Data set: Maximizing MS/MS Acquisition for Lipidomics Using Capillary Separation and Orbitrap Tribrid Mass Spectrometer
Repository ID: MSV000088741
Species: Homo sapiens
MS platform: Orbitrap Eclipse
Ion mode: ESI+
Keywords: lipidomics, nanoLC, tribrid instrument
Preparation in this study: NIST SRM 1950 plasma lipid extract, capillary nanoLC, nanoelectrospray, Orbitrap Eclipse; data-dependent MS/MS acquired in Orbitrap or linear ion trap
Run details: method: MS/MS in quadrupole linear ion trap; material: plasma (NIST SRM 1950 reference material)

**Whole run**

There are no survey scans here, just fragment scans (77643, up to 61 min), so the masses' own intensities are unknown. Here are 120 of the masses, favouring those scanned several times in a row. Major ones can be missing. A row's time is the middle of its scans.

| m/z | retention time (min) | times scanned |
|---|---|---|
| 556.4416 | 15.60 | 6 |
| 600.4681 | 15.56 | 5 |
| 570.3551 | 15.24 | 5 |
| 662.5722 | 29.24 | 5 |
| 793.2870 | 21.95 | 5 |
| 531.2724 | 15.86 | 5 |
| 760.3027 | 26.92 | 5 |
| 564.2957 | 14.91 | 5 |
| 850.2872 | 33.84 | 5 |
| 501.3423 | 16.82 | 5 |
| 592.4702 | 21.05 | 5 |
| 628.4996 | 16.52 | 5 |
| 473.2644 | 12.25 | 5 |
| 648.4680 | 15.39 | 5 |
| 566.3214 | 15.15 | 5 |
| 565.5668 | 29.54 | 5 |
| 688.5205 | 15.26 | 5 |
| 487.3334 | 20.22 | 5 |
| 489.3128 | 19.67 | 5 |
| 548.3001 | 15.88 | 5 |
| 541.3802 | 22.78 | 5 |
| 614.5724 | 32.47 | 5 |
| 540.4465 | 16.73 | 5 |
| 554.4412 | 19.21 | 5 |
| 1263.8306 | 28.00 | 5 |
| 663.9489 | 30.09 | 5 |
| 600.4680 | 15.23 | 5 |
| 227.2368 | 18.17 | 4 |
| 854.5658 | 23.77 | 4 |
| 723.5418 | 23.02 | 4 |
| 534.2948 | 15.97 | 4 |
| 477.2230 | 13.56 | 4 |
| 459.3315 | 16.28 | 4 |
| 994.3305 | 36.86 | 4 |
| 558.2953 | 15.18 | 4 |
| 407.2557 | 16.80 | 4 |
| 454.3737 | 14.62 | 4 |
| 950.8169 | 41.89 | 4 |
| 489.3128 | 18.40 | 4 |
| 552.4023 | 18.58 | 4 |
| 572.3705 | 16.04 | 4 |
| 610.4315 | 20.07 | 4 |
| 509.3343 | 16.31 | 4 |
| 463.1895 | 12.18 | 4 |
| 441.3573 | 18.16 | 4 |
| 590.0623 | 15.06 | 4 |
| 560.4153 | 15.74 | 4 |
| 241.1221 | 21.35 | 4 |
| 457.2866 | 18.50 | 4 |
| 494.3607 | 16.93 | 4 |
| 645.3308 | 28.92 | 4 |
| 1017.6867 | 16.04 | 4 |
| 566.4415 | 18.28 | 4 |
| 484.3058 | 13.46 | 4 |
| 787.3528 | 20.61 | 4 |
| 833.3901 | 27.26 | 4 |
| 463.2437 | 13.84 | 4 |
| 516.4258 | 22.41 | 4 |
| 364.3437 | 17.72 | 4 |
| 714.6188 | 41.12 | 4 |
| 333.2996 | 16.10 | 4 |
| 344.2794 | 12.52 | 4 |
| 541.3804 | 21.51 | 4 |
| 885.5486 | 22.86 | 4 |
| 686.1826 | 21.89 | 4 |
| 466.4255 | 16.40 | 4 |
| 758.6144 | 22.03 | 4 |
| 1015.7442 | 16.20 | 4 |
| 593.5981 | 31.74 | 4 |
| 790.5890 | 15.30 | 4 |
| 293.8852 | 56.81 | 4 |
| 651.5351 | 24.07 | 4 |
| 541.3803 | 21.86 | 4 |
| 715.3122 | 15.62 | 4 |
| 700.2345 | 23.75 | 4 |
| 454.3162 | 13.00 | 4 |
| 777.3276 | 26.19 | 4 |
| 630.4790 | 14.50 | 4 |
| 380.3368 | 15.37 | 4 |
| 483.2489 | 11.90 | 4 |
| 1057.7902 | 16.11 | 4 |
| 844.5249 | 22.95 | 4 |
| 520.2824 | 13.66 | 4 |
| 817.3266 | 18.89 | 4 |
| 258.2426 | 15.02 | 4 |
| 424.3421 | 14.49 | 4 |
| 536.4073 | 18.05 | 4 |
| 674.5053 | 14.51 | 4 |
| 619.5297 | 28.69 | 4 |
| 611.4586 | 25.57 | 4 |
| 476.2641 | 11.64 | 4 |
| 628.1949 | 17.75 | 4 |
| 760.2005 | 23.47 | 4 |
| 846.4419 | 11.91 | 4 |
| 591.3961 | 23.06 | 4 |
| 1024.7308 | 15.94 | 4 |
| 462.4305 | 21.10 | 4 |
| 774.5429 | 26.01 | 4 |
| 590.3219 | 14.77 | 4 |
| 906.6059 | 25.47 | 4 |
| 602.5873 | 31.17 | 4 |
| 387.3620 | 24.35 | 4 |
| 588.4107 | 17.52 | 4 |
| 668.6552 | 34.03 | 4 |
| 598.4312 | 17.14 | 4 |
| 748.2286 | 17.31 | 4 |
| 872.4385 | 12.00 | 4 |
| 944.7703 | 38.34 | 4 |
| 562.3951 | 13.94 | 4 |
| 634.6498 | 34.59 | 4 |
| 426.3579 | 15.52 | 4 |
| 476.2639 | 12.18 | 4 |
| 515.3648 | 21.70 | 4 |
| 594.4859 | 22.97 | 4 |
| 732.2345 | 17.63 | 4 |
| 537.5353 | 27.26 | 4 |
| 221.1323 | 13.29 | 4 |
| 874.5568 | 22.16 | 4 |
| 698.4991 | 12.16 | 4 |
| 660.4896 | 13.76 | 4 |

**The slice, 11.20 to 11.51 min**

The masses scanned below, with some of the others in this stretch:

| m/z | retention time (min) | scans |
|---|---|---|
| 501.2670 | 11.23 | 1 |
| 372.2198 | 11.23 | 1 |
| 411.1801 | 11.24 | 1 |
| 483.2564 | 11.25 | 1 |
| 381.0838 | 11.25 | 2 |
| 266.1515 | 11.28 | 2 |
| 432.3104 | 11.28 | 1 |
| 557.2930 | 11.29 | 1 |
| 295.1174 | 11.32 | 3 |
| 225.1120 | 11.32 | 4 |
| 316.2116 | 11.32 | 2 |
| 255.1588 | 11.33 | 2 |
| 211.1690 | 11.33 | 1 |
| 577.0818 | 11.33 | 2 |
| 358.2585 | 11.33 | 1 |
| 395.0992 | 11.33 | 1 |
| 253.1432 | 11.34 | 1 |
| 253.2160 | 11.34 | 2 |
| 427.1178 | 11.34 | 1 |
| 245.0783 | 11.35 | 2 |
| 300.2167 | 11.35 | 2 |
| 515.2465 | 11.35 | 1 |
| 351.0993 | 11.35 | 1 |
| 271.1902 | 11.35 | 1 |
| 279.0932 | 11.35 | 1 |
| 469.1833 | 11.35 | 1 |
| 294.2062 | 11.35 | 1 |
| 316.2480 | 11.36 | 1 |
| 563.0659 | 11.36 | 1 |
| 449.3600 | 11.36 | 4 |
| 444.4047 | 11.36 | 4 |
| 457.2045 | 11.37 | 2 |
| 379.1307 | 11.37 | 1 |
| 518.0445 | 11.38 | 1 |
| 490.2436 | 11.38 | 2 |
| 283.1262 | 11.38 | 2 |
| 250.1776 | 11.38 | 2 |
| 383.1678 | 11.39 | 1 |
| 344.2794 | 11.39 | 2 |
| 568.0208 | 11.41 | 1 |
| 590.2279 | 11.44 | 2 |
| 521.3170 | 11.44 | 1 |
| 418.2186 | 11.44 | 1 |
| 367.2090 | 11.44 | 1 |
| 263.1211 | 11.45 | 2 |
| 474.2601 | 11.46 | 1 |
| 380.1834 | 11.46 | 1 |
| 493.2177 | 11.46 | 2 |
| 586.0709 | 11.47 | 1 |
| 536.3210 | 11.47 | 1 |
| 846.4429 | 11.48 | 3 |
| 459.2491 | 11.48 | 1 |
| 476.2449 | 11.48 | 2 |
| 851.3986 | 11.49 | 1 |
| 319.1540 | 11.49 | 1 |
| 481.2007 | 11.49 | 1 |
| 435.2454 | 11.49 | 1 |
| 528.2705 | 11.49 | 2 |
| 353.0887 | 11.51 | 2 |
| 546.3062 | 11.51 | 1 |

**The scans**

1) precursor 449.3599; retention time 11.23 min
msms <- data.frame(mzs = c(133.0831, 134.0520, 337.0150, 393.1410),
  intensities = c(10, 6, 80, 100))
Tentative composition C26H50NaO4+. This ion alone may not settle the call.

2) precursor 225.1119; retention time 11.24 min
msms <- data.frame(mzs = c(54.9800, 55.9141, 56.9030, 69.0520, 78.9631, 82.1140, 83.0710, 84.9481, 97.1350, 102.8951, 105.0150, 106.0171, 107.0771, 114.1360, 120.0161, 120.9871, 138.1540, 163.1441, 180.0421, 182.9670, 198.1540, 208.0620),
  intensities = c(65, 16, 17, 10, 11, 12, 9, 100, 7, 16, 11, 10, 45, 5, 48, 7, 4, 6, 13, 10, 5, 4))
The ion is C12H17O4+. A better scan would help confirm this. Some main peaks are unassigned, so the spectrum may be mixed.

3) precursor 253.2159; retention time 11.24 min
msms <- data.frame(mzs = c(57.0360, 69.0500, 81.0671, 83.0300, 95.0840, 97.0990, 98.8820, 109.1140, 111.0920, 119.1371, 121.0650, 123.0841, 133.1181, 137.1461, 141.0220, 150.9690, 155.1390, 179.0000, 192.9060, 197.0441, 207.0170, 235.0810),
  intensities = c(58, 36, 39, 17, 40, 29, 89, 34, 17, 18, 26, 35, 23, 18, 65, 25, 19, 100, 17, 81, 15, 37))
No confident match or formula.

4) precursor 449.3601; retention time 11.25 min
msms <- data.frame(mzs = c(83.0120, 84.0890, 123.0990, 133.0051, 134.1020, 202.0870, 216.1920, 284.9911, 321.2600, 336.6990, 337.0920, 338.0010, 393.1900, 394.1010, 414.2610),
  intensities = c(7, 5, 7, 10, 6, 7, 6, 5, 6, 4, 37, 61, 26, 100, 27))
Tentative composition C26H50NaO4+. This ion alone may not settle the call. Some main peaks are unassigned, so the spectrum may be mixed.

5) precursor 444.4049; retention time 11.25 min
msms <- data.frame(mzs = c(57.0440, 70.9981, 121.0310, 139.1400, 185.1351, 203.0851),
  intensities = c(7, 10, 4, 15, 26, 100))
The ion is C26H54NO4+. A better scan would help confirm this.

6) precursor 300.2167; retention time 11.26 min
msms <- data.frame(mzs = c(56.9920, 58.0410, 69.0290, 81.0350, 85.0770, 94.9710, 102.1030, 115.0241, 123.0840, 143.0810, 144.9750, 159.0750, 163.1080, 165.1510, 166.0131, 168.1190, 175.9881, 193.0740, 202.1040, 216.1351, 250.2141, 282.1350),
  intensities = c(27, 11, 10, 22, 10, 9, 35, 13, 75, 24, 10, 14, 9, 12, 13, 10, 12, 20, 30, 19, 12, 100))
Tentative composition C16H30NO4+. Some main peaks are unassigned, so the spectrum may be mixed.

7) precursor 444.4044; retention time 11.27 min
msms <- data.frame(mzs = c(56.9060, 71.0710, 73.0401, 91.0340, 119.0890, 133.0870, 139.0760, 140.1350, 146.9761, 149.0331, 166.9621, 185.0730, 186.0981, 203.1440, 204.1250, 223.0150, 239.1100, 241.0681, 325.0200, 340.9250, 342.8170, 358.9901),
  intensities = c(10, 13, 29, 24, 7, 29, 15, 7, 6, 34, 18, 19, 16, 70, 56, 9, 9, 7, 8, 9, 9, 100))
Tentative composition C26H54NO4+. A better scan would help confirm this. Some main peaks are unassigned, so the spectrum may be mixed.

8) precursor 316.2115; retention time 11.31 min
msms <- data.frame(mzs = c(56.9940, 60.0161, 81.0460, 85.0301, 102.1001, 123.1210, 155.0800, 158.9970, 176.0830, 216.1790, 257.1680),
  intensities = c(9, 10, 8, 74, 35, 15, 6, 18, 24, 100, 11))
The ion is C16H30NO5+. A better scan would help confirm this.

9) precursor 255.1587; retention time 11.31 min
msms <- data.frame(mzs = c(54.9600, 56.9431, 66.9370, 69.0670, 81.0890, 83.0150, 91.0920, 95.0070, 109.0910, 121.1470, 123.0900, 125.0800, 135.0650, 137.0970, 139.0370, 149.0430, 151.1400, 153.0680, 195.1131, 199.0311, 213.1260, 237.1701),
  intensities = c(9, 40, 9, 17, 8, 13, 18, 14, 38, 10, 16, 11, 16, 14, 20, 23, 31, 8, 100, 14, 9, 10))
Unknown.

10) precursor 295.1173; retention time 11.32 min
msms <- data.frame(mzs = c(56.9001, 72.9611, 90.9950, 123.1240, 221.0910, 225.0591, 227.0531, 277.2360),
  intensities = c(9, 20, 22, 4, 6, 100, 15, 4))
Likely siloxane background ion. A better scan would help confirm this. (p = 0.93)

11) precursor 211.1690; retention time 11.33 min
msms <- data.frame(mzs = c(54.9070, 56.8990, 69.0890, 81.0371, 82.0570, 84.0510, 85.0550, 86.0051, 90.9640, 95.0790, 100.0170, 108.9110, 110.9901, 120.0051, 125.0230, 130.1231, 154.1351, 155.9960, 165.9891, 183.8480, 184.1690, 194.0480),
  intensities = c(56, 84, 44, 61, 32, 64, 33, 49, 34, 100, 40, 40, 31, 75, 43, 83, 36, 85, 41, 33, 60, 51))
Tentative composition C13H23O2+. A better scan would help confirm this. Some main peaks are unassigned, so the spectrum may be mixed.

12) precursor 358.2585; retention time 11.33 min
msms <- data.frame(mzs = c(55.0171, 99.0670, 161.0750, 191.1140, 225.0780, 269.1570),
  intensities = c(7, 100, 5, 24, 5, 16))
Ranked ion formulas (unconfirmed): C19H36NO5+, score 0.37.

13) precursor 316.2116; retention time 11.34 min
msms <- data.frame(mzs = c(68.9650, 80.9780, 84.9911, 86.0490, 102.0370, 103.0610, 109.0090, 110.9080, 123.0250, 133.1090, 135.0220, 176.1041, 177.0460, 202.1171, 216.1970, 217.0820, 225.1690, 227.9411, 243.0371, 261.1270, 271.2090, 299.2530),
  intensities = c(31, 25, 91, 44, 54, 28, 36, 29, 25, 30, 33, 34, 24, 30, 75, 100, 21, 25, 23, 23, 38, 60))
Tentative composition C16H30NO5+. Some main peaks are unassigned, so the spectrum may be mixed.

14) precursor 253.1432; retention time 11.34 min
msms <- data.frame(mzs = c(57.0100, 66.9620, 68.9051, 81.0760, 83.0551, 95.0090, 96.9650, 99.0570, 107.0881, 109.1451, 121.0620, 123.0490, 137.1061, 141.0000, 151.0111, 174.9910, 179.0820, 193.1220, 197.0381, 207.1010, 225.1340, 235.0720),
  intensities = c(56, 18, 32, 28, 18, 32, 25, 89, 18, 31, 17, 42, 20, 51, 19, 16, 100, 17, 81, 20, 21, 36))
Losses from the precursor: C2H6O to 207.1010, C2H4O2 to 193.1220.

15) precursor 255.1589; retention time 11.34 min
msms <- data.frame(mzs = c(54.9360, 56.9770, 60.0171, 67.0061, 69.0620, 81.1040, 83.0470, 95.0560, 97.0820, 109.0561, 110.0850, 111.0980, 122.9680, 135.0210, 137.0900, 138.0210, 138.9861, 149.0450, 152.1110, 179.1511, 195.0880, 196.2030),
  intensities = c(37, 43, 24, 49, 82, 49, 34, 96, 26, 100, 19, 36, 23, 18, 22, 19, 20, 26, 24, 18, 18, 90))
Tentative composition C14H23O4+. A better scan would help confirm this. Some main peaks are unassigned, so the spectrum may be mixed.

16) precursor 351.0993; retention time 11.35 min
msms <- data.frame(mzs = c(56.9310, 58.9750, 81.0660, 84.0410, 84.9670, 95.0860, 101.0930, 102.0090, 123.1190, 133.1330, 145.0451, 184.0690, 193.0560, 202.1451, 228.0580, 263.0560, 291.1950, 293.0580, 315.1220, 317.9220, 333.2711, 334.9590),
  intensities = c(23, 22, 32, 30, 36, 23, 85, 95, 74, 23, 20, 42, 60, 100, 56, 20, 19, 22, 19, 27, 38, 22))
Losses from the precursor: HCl to 315.1220.

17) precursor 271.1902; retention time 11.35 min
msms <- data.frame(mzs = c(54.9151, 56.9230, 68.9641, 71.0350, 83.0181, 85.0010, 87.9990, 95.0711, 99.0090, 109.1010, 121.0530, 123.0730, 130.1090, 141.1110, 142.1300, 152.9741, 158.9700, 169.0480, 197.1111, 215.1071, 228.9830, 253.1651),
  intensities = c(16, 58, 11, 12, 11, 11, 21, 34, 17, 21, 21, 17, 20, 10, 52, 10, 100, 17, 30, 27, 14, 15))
Not annotated.

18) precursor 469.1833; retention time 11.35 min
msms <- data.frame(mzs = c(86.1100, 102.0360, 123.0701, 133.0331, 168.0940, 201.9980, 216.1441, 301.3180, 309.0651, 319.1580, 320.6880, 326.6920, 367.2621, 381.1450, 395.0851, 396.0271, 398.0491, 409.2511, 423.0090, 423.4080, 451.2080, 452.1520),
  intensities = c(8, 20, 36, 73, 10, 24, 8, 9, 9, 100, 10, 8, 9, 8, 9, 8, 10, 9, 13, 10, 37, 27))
Tentative composition C24H30NaO8+. This ion alone may not settle the call.

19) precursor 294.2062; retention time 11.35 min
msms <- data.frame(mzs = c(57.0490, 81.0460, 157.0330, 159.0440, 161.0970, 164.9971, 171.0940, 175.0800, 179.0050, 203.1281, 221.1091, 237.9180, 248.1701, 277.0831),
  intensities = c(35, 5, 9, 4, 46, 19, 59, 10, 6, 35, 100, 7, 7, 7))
Tentative composition C17H28NO3+. Some main peaks are unassigned, so the spectrum may be mixed.

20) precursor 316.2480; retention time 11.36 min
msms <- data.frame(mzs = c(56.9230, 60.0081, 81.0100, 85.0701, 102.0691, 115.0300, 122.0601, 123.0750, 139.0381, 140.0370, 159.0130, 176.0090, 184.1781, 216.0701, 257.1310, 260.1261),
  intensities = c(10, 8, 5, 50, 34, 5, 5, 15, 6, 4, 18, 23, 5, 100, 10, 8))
Tentative composition C17H34NO4+. Some main peaks are unassigned, so the spectrum may be mixed.

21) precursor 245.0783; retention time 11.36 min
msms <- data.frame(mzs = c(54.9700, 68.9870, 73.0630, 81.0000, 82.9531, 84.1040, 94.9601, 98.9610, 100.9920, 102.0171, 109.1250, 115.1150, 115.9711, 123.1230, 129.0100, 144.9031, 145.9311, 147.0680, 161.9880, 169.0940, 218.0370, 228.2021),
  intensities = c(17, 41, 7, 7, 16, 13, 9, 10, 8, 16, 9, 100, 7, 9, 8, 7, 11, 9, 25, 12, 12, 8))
The ion is C12H14NaO4+. This ion alone may not settle the call. Some main peaks are unassigned, so the spectrum may be mixed.

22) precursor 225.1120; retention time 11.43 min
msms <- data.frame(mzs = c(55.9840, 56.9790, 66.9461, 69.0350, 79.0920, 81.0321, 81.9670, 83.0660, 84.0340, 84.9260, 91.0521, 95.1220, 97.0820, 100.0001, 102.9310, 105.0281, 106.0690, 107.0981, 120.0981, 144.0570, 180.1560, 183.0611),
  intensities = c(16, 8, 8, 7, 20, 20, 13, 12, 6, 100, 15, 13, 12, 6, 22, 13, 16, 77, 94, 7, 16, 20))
The ion is C12H17O4+. A better scan would help confirm this. Some main peaks are unassigned, so the spectrum may be mixed.

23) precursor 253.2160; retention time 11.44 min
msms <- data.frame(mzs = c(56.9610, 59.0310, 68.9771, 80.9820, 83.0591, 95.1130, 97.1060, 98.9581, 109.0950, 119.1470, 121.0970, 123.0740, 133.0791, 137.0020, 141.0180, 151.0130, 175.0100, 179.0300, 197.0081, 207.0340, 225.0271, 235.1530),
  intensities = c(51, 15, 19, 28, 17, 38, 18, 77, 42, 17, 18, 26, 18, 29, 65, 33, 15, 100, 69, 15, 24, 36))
Not annotated.

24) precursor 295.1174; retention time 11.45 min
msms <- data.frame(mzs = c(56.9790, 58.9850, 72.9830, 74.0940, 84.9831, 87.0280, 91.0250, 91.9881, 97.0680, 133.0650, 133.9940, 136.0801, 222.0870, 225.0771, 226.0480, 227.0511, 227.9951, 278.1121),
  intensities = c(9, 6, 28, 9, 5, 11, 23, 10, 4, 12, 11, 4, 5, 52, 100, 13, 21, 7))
Likely siloxane background ion. A better scan would help confirm this. (p = 0.93)

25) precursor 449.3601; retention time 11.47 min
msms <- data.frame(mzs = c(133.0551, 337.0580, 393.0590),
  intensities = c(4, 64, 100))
Tentative composition C26H50NaO4+. This ion alone may not settle the call. Some main peaks are unassigned, so the spectrum may be mixed.

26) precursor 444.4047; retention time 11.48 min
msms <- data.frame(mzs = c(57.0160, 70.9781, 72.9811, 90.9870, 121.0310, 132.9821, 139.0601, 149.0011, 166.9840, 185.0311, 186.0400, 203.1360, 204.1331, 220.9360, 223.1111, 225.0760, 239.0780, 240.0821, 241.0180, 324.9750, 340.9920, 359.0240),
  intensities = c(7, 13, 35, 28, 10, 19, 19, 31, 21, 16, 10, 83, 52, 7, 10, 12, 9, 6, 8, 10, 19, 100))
The ion is C26H54NO4+. A better scan would help confirm this. Some main peaks are unassigned, so the spectrum may be mixed.

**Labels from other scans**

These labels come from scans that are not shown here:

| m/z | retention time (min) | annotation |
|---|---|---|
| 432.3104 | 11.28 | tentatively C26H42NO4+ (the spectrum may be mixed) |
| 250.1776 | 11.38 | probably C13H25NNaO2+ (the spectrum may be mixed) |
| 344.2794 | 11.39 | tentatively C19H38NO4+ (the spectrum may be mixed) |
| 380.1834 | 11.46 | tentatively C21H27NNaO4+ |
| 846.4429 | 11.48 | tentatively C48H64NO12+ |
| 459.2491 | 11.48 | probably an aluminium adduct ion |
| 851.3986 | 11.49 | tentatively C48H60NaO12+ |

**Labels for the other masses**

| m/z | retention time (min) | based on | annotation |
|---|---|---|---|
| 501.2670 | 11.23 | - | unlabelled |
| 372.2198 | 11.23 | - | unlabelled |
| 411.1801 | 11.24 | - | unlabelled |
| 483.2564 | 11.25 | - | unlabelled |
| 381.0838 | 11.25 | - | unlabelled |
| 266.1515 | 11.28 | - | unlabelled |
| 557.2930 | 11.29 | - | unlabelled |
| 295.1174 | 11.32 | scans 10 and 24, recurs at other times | probably a siloxane background ion (perhaps background, or a peak's tail) |
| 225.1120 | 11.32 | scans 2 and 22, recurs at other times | probably C12H17O4+ (the spectrum may be mixed) (perhaps background, or a peak's tail) |
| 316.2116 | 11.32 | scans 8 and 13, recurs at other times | probably C16H30NO5+ (perhaps background, or a peak's tail) |
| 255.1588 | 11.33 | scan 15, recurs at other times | tentatively C14H23O4+ (the spectrum may be mixed) (perhaps background, or a peak's tail) |
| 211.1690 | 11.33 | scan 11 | tentatively C13H23O2+ (the spectrum may be mixed) |
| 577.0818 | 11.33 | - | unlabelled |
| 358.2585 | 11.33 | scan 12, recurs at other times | unlabelled (perhaps background, or a peak's tail) |
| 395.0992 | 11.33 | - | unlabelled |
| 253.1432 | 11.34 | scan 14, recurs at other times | unlabelled (perhaps background, or a peak's tail) |
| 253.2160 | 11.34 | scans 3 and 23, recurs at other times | unlabelled (perhaps background, or a peak's tail) |
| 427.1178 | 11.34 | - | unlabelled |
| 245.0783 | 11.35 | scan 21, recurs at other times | probably C12H14NaO4+ (the spectrum may be mixed) (perhaps background, or a peak's tail) |
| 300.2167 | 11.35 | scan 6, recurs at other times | tentatively C16H30NO4+ (the spectrum may be mixed) (perhaps background, or a peak's tail) |
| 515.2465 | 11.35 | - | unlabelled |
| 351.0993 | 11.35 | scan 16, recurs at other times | unlabelled (perhaps background, or a peak's tail) |
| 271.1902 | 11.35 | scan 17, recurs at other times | unlabelled (perhaps background, or a peak's tail) |
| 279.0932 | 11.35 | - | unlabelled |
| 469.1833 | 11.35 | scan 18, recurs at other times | tentatively C24H30NaO8+ (perhaps background, or a peak's tail) |
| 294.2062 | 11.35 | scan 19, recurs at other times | tentatively C17H28NO3+ (the spectrum may be mixed) (perhaps background, or a peak's tail) |
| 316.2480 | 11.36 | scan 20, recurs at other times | tentatively C17H34NO4+ (the spectrum may be mixed) (perhaps background, or a peak's tail) |
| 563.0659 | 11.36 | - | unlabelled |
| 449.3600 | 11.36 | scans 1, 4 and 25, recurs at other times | tentatively C26H50NaO4+ (perhaps background, or a peak's tail) |
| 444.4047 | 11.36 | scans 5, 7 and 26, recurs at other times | probably C26H54NO4+ (perhaps background, or a peak's tail) |
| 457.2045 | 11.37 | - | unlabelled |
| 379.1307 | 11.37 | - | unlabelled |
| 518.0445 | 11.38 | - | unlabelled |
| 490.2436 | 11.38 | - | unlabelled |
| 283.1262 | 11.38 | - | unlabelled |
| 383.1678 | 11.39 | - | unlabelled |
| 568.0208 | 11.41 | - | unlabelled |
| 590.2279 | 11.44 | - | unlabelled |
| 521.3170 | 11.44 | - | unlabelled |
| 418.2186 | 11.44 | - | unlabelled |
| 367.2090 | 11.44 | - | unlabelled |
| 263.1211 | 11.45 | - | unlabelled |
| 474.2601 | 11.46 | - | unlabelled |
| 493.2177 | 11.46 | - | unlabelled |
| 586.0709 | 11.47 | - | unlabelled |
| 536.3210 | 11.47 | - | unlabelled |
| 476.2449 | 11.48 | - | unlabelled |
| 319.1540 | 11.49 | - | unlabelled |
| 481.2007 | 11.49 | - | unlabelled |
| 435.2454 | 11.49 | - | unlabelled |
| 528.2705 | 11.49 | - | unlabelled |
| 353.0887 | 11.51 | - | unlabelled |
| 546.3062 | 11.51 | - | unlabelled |